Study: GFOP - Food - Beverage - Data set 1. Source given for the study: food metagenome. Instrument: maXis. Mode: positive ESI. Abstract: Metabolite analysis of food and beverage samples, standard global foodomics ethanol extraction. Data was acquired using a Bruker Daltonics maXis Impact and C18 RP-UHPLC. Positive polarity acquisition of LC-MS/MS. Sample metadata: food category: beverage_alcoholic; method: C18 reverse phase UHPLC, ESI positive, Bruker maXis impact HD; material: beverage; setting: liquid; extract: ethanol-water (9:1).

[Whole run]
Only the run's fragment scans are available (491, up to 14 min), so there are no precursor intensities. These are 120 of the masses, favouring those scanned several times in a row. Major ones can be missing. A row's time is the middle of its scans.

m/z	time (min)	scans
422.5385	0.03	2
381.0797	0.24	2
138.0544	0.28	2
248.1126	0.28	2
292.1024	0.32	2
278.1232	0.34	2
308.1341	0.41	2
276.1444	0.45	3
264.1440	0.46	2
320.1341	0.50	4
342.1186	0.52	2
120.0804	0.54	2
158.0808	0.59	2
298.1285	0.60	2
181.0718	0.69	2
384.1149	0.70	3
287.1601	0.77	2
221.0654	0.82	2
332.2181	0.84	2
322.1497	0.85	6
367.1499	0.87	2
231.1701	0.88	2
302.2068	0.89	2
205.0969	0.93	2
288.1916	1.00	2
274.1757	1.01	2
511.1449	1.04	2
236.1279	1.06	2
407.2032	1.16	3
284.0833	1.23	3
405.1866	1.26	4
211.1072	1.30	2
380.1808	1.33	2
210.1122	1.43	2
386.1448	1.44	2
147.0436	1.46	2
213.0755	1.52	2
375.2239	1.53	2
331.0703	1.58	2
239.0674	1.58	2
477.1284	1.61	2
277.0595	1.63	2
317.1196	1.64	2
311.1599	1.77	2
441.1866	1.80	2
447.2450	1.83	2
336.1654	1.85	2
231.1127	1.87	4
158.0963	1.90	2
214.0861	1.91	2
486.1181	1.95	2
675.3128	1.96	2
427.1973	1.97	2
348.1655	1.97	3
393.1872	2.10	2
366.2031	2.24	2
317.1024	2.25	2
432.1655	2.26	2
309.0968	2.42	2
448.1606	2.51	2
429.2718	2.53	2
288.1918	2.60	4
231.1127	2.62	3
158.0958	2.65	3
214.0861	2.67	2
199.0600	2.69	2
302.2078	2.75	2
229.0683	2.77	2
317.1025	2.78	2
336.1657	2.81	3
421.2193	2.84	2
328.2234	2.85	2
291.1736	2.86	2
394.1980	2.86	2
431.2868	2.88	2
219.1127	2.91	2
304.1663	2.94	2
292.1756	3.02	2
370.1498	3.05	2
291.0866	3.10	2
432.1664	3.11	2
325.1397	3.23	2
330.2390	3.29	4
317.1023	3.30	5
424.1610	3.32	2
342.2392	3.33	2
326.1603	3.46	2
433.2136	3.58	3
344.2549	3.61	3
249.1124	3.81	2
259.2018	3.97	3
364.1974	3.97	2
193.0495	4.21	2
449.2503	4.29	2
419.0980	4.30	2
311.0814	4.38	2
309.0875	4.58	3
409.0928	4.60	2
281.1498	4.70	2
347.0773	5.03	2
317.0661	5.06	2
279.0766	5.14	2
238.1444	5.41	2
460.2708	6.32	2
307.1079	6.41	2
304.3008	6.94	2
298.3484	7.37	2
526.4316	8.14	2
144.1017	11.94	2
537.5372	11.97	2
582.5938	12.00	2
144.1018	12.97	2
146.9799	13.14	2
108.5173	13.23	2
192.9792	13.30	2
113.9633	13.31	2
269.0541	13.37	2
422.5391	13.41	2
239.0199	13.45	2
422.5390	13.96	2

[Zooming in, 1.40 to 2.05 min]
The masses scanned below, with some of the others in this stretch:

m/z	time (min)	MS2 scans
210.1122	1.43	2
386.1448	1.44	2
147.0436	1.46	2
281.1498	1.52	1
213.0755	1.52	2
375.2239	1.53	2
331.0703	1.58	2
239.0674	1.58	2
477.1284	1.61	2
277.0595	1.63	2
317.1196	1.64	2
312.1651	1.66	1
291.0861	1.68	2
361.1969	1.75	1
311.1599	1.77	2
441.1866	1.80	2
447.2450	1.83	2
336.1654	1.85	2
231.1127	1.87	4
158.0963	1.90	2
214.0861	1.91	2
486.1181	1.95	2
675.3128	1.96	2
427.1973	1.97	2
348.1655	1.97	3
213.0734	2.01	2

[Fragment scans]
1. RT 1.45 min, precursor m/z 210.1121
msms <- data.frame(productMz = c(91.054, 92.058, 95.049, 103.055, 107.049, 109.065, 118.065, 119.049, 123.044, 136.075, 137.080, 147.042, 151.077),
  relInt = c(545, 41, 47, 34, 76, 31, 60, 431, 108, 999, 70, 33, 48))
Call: Best structure, with high confidence: Tyrosine ethyl ester, CCOC(=O)C(N)Cc1ccc(O)cc1 (C11H15NO3, [M+H]+). Class: Carboxylic acids and derivatives.
Assigned peaks: 91.054 = C7H7+ benzyl/tropylium; 95.049 = C6H7O+; 107.049 = C7H7O+ hydroxybenzyl; 118.065 = C8H8N+ (C3H8O3 lost); 119.049 = C8H7O+ (C3H9NO2 lost); 123.044 = C7H7O2+ (C4H9NO lost); 136.075 = C8H10NO+ tyrosine immonium
Structure candidates for C11H15NO3 [M+H]+, most likely first: Tyrosine ethyl ester, CCOC(=O)C(N)Cc1ccc(O)cc1 93%; something else 7%

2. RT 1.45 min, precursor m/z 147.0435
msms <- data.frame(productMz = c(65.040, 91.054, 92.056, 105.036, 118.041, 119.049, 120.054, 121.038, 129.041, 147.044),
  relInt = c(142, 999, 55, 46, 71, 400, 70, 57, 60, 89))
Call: Composition C9H7O2+; not identified further.
Assigned peaks: 91.054 = C7H7+ (C2O2 lost); 119.049 = C8H7O+ (CO lost); 147.044 = C9H7O2+ precursor

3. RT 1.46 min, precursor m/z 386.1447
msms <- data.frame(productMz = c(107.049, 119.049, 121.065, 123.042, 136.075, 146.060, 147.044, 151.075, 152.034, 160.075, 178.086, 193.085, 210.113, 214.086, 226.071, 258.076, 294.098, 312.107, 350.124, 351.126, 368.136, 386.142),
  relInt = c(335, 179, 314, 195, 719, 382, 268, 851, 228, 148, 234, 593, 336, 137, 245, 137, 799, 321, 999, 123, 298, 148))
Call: C17H24NO9+; most likely C17H23NO9 as [M+H]+. No structure assigned. Class: Carboxylic acids and derivatives.
Assigned peaks: 107.049 = C7H7O+; 119.049 = C8H7O+; 121.065 = C8H9O+; 136.075 = C8H10NO+; 146.060 = C9H8NO+; 147.044 = C9H7O2+; 151.075 = C9H11O2+; 152.034 = C7H6NO3+; 160.075 = C10H10NO+; 178.086 = C10H12NO2+; 193.085 = C11H13O3+; 210.113 = C11H16NO3+; 226.071 = C10H12NO5+; 258.076 = C14H12NO4+; 294.098 = C14H16NO6+ (C3H8O3 lost); 312.107 = C14H18NO7+ (C3H6O2 lost); 350.124 = C17H20NO7+ (2 H2O lost); 386.142 = C17H24NO9+ precursor
Structure candidates for C17H23NO9 [M+H]+, most likely first: CCOC(=O)C(Cc1ccc(O)cc1)NC(=O)C1OC(O)C(O)C(O)C1O (in silico) 20%; something else 80%

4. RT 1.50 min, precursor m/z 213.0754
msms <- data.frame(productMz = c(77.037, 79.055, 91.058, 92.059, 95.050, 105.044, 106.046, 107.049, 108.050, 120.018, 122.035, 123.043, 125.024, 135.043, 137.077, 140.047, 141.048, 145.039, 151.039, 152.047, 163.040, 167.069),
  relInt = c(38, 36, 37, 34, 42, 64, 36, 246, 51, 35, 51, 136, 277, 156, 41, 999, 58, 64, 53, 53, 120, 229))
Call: Composition C10H13O5+; not identified further. This scan alone may not settle the call.
Assigned peaks: 95.050 = C6H7O+; 107.049 = C7H7O+; 125.024 = C6H5O3+ (C4H8O2 lost); 135.043 = C8H7O2+ (C2H6O3 lost); 140.047 = C7H8O3+•; 151.039 = C8H7O3+ (C2H6O2 lost)

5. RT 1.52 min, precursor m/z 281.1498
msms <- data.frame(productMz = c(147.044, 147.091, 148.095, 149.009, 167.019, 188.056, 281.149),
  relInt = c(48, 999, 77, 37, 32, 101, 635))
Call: Small ions: 147.091 C9H11N2+. Ranked ion formulas (unconfirmed): C14H21N2O4+, score 0.32.

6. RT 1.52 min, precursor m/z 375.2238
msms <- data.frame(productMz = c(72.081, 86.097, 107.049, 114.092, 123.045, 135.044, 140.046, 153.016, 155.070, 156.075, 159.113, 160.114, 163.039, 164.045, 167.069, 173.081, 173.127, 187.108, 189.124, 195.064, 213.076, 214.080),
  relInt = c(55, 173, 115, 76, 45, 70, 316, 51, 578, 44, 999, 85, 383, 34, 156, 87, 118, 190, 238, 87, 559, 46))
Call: C16H31N4O6+; most likely C16H30N4O6 as [M+H]+. No structure assigned. This scan alone may not settle the call.
Assigned peaks: 72.081 = C4H10N+; 86.097 = C5H12N+; 107.049 = C7H7O+; 123.045 = C7H7O2+; 135.044 = C8H7O2+; 155.070 = C8H11O3+; 159.113 = C7H15N2O2+; 163.039 = C9H7O3+; 167.069 = C7H9N3O2+•; 173.127 = C8H17N2O2+; 187.108 = C8H15N2O3+; 189.124 = C8H17N2O3+; 195.064 = C10H11O4+; 213.076 = C10H13O5+

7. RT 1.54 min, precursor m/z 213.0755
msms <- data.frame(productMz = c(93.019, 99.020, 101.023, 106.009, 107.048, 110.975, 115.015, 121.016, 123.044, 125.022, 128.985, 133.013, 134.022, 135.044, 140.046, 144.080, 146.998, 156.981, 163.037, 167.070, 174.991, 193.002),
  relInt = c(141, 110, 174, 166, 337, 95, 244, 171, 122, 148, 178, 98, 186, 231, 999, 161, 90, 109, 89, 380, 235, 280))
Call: Composition C10H13O5+; not identified further.
Assigned peaks: 93.019 = C2H5O4+; 101.023 = C4H5O3+; 107.048 = C7H7O+; 123.044 = C7H7O2+ (C3H6O3 lost); 125.022 = C6H5O3+ (C4H8O2 lost); 133.013 = C4H5O5+ (C6H8 lost); 135.044 = C8H7O2+ (C2H6O3 lost); 140.046 = C7H8O3+•; 167.070 = C9H11O3+ (CH2O2 lost)

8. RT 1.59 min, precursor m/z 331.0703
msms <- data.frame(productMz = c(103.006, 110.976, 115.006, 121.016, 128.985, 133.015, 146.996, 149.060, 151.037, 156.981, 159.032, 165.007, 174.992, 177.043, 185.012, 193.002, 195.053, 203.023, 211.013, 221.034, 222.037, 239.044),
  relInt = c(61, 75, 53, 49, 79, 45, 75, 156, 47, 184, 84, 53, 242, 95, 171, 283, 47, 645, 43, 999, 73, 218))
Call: Probably not a sample metabolite as such: calcium adduct ion, CaC12H19O8+.

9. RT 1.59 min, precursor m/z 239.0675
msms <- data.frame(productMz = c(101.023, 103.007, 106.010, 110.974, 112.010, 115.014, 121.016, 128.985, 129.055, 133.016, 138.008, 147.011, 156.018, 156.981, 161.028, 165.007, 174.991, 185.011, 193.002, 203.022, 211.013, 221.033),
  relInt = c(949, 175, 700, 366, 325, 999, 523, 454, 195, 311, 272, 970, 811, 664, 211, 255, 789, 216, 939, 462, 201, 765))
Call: Small ions: 129.055 C6H9O3+, 101.023 C4H5O3+.

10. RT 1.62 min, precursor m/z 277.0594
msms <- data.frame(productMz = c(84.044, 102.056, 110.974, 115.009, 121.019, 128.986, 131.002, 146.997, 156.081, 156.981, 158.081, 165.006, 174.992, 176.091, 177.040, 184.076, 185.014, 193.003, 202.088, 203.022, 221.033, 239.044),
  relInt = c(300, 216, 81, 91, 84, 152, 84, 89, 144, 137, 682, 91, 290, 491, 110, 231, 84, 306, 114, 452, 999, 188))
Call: Small ions: 158.081 C7H12NO3+, 102.056 C4H8NO2+, 84.044 C4H6NO+. Commonly read as 84.044 (glutamate or glutamine fragment), though other structures fit.

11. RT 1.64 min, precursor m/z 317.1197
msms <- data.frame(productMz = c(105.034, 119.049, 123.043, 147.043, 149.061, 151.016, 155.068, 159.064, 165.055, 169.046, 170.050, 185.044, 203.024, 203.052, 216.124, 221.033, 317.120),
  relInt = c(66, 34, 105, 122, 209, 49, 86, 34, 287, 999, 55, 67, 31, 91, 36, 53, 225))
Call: Best ion formula, uncertain: C12H22NaO8+. This spectrum alone may not be enough to confirm it.
Assigned peaks: 105.034 = C7H5O+; 147.043 = C9H7O2+; 155.068 = C6H12NaO3+; 165.055 = C9H9O3+; 169.046 = C6H10NaO4+; 203.052 = C6H12NaO6+; 317.120 = C12H22NaO8+ precursor

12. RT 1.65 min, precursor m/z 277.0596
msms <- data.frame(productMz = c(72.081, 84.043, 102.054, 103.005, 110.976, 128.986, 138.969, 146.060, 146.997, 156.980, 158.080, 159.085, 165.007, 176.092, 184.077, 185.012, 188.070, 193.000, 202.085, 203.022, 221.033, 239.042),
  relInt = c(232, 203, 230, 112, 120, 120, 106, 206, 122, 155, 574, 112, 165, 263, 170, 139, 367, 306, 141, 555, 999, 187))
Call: Small ions: 102.054 C4H8NO2+, 72.081 C4H10N+.

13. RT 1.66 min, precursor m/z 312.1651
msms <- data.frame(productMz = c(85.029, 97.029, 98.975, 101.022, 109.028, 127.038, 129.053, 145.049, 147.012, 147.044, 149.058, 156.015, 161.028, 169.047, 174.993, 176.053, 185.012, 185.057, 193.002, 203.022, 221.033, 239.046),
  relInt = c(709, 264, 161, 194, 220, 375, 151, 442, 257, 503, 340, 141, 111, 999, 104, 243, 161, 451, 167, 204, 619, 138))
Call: Best ion formula, uncertain: C12H26NO8+. Some main peaks are unassigned, so the spectrum may be mixed.

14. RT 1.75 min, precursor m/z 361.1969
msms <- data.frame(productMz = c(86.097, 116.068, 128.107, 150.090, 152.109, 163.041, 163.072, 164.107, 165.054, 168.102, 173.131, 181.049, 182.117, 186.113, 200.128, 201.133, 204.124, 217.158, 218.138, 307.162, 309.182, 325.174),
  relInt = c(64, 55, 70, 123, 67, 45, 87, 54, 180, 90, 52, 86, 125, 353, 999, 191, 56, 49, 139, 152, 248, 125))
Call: Composition C16H29N2O7+; not identified further.
Assigned peaks: 86.097 = C5H12N+; 128.107 = C7H14NO+; 150.090 = C9H12NO+; 164.107 = C10H14NO+; 165.054 = C9H9O3+; 168.102 = C9H14NO2+; 173.131 = C13H17+; 181.049 = C9H9O4+; 182.117 = C10H16NO2+; 186.113 = C9H16NO3+; 200.128 = C10H18NO3+; 217.158 = C15H21O+; 218.138 = C10H20NO4+; 325.174 = C16H25N2O5+ (2 H2O lost)

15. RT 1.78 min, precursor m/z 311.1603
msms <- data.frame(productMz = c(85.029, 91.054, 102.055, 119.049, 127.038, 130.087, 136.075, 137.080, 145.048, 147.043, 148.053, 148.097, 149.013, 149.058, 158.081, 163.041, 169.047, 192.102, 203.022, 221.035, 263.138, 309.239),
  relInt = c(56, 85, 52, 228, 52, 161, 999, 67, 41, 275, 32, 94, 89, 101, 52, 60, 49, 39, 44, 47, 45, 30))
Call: C15H23N2O5+; most likely C15H22N2O5 as [M+H]+. No structure assigned. Class: Carboxylic acids and derivatives.
Assigned peaks: 85.029 = C4H5O2+; 91.054 = C7H7+; 102.055 = C4H8NO2+; 119.049 = C8H7O+; 127.038 = C6H7O3+; 130.087 = C6H12NO2+; 136.075 = C8H10NO+; 145.048 = C6H9O4+; 147.043 = C9H7O2+; 148.097 = C6H14NO3+; 158.081 = C7H12NO3+; 263.138 = C14H19N2O3+ (CH4O2 lost)

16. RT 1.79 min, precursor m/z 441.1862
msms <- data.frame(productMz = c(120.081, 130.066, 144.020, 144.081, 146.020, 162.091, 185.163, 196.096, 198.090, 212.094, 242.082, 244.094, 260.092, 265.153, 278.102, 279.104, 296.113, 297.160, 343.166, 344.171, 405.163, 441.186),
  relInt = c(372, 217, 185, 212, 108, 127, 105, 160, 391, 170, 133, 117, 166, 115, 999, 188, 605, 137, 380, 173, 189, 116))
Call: Neutral losses: 2 H2O to 405.163, C6H8O6 to 265.153. Small ions: 144.081 C10H10N+, 120.081 C8H10N+. Commonly read as 120.081 (phenylalanine immonium), though other structures fit.

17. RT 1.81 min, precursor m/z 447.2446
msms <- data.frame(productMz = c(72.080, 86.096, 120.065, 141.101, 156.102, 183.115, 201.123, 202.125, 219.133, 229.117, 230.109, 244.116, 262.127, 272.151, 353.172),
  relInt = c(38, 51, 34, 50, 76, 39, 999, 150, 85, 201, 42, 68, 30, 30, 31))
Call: [M+H]+ of C19H34N4O8; a weak lead is Asp-Leu-Leu-Ser, CC(C)CC(NC(=O)C(N)CC(=O)O)C(=O)NC(CC(C)C)C(=O)NC(CO)C(=O)O or something close to it. Class: Polypeptides.
Assigned peaks: 86.096 = C5H12N+; 141.101 = C7H13N2O+; 156.102 = C8H14NO2+; 201.123 = C9H17N2O3+; 219.133 = C9H19N2O4+; 229.117 = C10H17N2O4+

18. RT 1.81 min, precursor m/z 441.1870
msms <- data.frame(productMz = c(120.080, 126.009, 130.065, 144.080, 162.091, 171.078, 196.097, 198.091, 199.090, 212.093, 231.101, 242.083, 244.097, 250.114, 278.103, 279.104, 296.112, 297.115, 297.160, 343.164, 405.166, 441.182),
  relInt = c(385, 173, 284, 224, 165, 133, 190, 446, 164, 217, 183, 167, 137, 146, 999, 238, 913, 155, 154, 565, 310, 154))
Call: Neutral losses: 2 H2O to 405.166. Small ions: 130.065 C9H8N+, 120.080 C8H10N+. Commonly read as 130.065 (indole methylene), 120.080 (phenylalanine immonium), though other structures fit. Ranked ion formulas (unconfirmed): C21H33N2O4S2+, score 0.11.

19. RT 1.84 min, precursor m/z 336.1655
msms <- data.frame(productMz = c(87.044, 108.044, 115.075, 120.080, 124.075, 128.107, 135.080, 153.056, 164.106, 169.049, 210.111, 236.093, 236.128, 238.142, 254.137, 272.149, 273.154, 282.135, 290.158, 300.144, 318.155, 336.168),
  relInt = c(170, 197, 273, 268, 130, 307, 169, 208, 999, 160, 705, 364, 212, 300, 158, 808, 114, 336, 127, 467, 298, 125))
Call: C14H26NO8+; most likely C14H25NO8 as [M+H]+. No structure assigned.
Assigned peaks: 87.044 = C4H7O2+; 108.044 = C6H6NO+; 115.075 = C6H11O2+; 120.080 = C8H10N+; 124.075 = C7H10NO+; 128.107 = C7H14NO+; 135.080 = C9H11O+; 164.106 = C10H14NO+; 169.049 = C8H9O4+; 210.111 = C11H16NO3+; 236.093 = C12H14NO4+; 236.128 = C13H18NO3+; 238.142 = C13H20NO3+; 254.137 = C13H20NO4+; 272.149 = C13H22NO5+ (CH2O2 + H2O lost); 290.158 = C13H24NO6+ (CH2O2 lost); 300.144 = C14H22NO6+ (2 H2O lost); 318.155 = C14H24NO7+ (H2O lost); 336.168 = C14H26NO8+ precursor

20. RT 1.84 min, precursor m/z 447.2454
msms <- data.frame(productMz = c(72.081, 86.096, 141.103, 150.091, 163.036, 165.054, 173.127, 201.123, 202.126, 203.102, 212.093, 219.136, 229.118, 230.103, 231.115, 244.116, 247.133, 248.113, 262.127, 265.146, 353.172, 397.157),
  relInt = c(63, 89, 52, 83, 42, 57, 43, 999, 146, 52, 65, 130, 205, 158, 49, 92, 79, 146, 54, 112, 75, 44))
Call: C19H35N4O8+; most likely C19H34N4O8 as [M+H]+. No structure assigned.
Assigned peaks: 72.081 = C4H10N+; 86.096 = C5H12N+; 141.103 = C7H13N2O+; 150.091 = C9H12NO+; 163.036 = C4H7N2O5+; 165.054 = C9H9O3+; 201.123 = C9H17N2O3+; 203.102 = C8H15N2O4+; 219.136 = C12H17N3O+•; 229.118 = C10H17N2O4+; 230.103 = C10H16NO5+; 248.113 = C10H18NO6+; 262.127 = C11H20NO6+; 265.146 = C18H19NO+•; 353.172 = C17H25N2O6+
Structure candidates for C19H34N4O8 [M+H]+, most likely first: Asp-Leu-Leu-Ser, CC(C)CC(NC(=O)C(N)CC(=O)O)C(=O)NC(CC(C)C)C(=O)NC(CO)C(=O)O 14%; something else 86%

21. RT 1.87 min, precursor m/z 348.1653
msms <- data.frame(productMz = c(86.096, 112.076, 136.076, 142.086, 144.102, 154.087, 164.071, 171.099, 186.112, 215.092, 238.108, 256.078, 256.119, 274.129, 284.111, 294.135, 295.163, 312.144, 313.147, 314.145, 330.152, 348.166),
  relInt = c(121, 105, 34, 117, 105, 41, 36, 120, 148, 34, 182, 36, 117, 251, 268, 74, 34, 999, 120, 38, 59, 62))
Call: Composition C15H26NO8+; not identified further.
Assigned peaks: 86.096 = C5H12N+; 112.076 = C6H10NO+; 142.086 = C7H12NO2+; 144.102 = C7H14NO2+; 186.112 = C9H16NO3+; 238.108 = C12H16NO4+; 256.119 = C12H18NO5+ (C3H8O3 lost); 274.129 = C12H20NO6+ (C3H6O2 lost); 284.111 = C13H18NO6+; 294.135 = C15H20NO5+ (3 H2O lost); 312.144 = C15H22NO6+ (2 H2O lost); 348.166 = C15H26NO8+ precursor

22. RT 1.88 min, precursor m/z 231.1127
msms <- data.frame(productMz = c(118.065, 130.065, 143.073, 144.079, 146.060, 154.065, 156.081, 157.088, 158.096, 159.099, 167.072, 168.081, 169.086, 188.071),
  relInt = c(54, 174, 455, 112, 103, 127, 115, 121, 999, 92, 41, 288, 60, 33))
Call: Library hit: Tetrahydroharman-3-carboxylic acid; C13H14N2O2; [M+H]+; c1cccc2[nH]c3c(c12)CC(C(=O)O)NC3C. Isomers are not excluded.
Assigned peaks: 118.065 = C8H8N+; 130.065 = C9H8N+ indolylmethyl (quinolinium); 143.073 = C10H9N+•; 146.060 = C9H8NO+ (C4H7NO lost); 154.065 = C11H8N+ (C2H7NO2 lost); 156.081 = C11H10N+ (C2H5NO2 lost); 157.088 = C11H11N+•; 158.096 = C11H12N+ (C2H3NO2 lost); 168.081 = C12H10N+ (CH5NO2 lost); 188.071 = C11H10NO2+ (C2H5N lost)

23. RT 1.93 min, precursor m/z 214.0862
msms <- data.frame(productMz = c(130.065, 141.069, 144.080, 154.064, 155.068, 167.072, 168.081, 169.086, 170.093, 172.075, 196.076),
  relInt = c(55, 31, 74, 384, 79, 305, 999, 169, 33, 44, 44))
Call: Elutes with scan 22, and together they fit one molecule, C13H14N2O2, as [M+H]+ there and [M+H-NH3]+ here. That would make the ion C13H12NO2+.
Assigned peaks: 130.065 = C9H8N+ (C4H4O2 lost); 144.080 = C10H10N+ (C3H2O2 lost); 154.064 = C11H8N+ (C2H4O2 lost); 167.072 = C12H9N+•; 168.081 = C12H10N+ (CH2O2 lost); 172.075 = C11H10NO+ (C2H2O lost); 196.076 = C13H10NO+ (H2O lost)

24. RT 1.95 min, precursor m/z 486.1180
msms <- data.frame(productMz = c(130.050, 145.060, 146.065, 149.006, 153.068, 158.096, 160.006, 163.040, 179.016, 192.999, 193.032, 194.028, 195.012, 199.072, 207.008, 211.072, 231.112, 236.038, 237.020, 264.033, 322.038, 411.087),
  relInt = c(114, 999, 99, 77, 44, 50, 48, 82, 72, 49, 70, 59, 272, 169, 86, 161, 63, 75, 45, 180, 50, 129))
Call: C19H24N3O10S+; most likely C19H23N3O10S as [M+H]+. No structure assigned.
Assigned peaks: 130.050 = C5H8NO3+; 145.060 = C5H9N2O3+; 149.006 = C8H5OS+; 158.096 = C11H12N+; 160.006 = C5H6NO3S+; 179.016 = C9H7O2S+; 192.999 = C5H5O8+; 193.032 = C10H9O2S+; 194.028 = C9H8NO2S+; 199.072 = C8H11N2O4+; 211.072 = C9H11N2O4+; 231.112 = C13H15N2O2+; 236.038 = C11H10NO3S+; 322.038 = C14H12NO6S+; 411.087 = C17H19N2O8S+ (C2H5NO2 lost)

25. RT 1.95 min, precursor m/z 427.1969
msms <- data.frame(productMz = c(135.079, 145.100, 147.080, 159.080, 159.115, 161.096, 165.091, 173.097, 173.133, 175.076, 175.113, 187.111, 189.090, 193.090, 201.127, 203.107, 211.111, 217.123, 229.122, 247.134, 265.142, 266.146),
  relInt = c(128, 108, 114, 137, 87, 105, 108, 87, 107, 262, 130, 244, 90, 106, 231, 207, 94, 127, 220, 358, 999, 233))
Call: C21H31O9+; most likely C21H30O9 as [M+H]+. No structure assigned.
Assigned peaks: 135.079 = C9H11O+; 145.100 = C11H13+; 147.080 = C10H11O+; 159.080 = C11H11O+; 161.096 = C11H13O+; 165.091 = C10H13O2+; 173.097 = C12H13O+; 173.133 = C13H17+; 187.111 = C13H15O+; 189.090 = C12H13O2+; 201.127 = C14H17O+; 203.107 = C13H15O2+; 211.111 = C15H15O+; 217.123 = C14H17O2+; 229.122 = C15H17O2+; 265.142 = C15H21O4+

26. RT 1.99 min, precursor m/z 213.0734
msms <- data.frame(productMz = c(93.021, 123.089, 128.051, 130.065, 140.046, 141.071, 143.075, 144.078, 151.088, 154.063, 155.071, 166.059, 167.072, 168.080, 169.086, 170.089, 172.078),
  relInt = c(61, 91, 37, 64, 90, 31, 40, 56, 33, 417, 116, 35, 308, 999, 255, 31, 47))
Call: Unassigned.

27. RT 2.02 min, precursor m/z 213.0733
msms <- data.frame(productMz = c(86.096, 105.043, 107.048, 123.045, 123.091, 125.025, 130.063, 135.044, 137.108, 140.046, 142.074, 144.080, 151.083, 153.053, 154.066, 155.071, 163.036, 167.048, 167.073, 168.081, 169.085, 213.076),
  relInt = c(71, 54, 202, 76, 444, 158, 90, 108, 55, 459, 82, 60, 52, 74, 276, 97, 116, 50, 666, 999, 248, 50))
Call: Small ions: 144.080 C10H10N+.

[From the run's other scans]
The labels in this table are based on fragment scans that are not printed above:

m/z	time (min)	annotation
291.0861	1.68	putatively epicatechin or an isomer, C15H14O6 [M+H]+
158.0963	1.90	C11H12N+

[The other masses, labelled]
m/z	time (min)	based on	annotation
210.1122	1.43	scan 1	Tyrosine ethyl ester, C11H15NO3 [M+H]+
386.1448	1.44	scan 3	probably C17H23NO9 [M+H]+
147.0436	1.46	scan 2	C9H7O2+
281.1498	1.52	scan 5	unknown
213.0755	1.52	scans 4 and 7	probably C10H13O5+
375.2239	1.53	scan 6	probably C16H30N4O6 [M+H]+
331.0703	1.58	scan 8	probably a calcium adduct ion
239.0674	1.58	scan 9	unknown
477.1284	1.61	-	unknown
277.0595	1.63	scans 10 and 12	unknown
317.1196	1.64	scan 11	tentatively C12H22NaO8+
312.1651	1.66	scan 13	tentatively C12H26NO8+ (the spectrum may be mixed)
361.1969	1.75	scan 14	C16H29N2O7+
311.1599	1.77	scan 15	probably C15H22N2O5 [M+H]+
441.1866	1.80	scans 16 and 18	unknown
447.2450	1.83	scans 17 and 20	tentatively Asp-Leu-Leu-Ser or an isomer, C19H34N4O8 [M+H]+
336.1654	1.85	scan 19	probably C14H25NO8 [M+H]+
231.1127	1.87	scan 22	putatively Tetrahydroharman-3-carboxylic acid, C13H14N2O2 [M+H]+
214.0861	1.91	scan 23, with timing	probably [M+H-NH3]+ of the molecule that gives 231.1127 (putatively Tetrahydroharman-3-carboxylic acid)
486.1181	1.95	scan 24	probably C19H23N3O10S [M+H]+
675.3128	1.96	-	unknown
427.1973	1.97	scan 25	probably C21H30O9 [M+H]+
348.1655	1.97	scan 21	C15H26NO8+
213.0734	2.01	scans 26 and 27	unknown

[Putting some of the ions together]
- At 1.87 min, 2 masses probably come from one molecule, putatively Tetrahydroharman-3-carboxylic acid (C13H14N2O2): 231.1127 [M+H]+ and 214.0861 [M+H-NH3]+.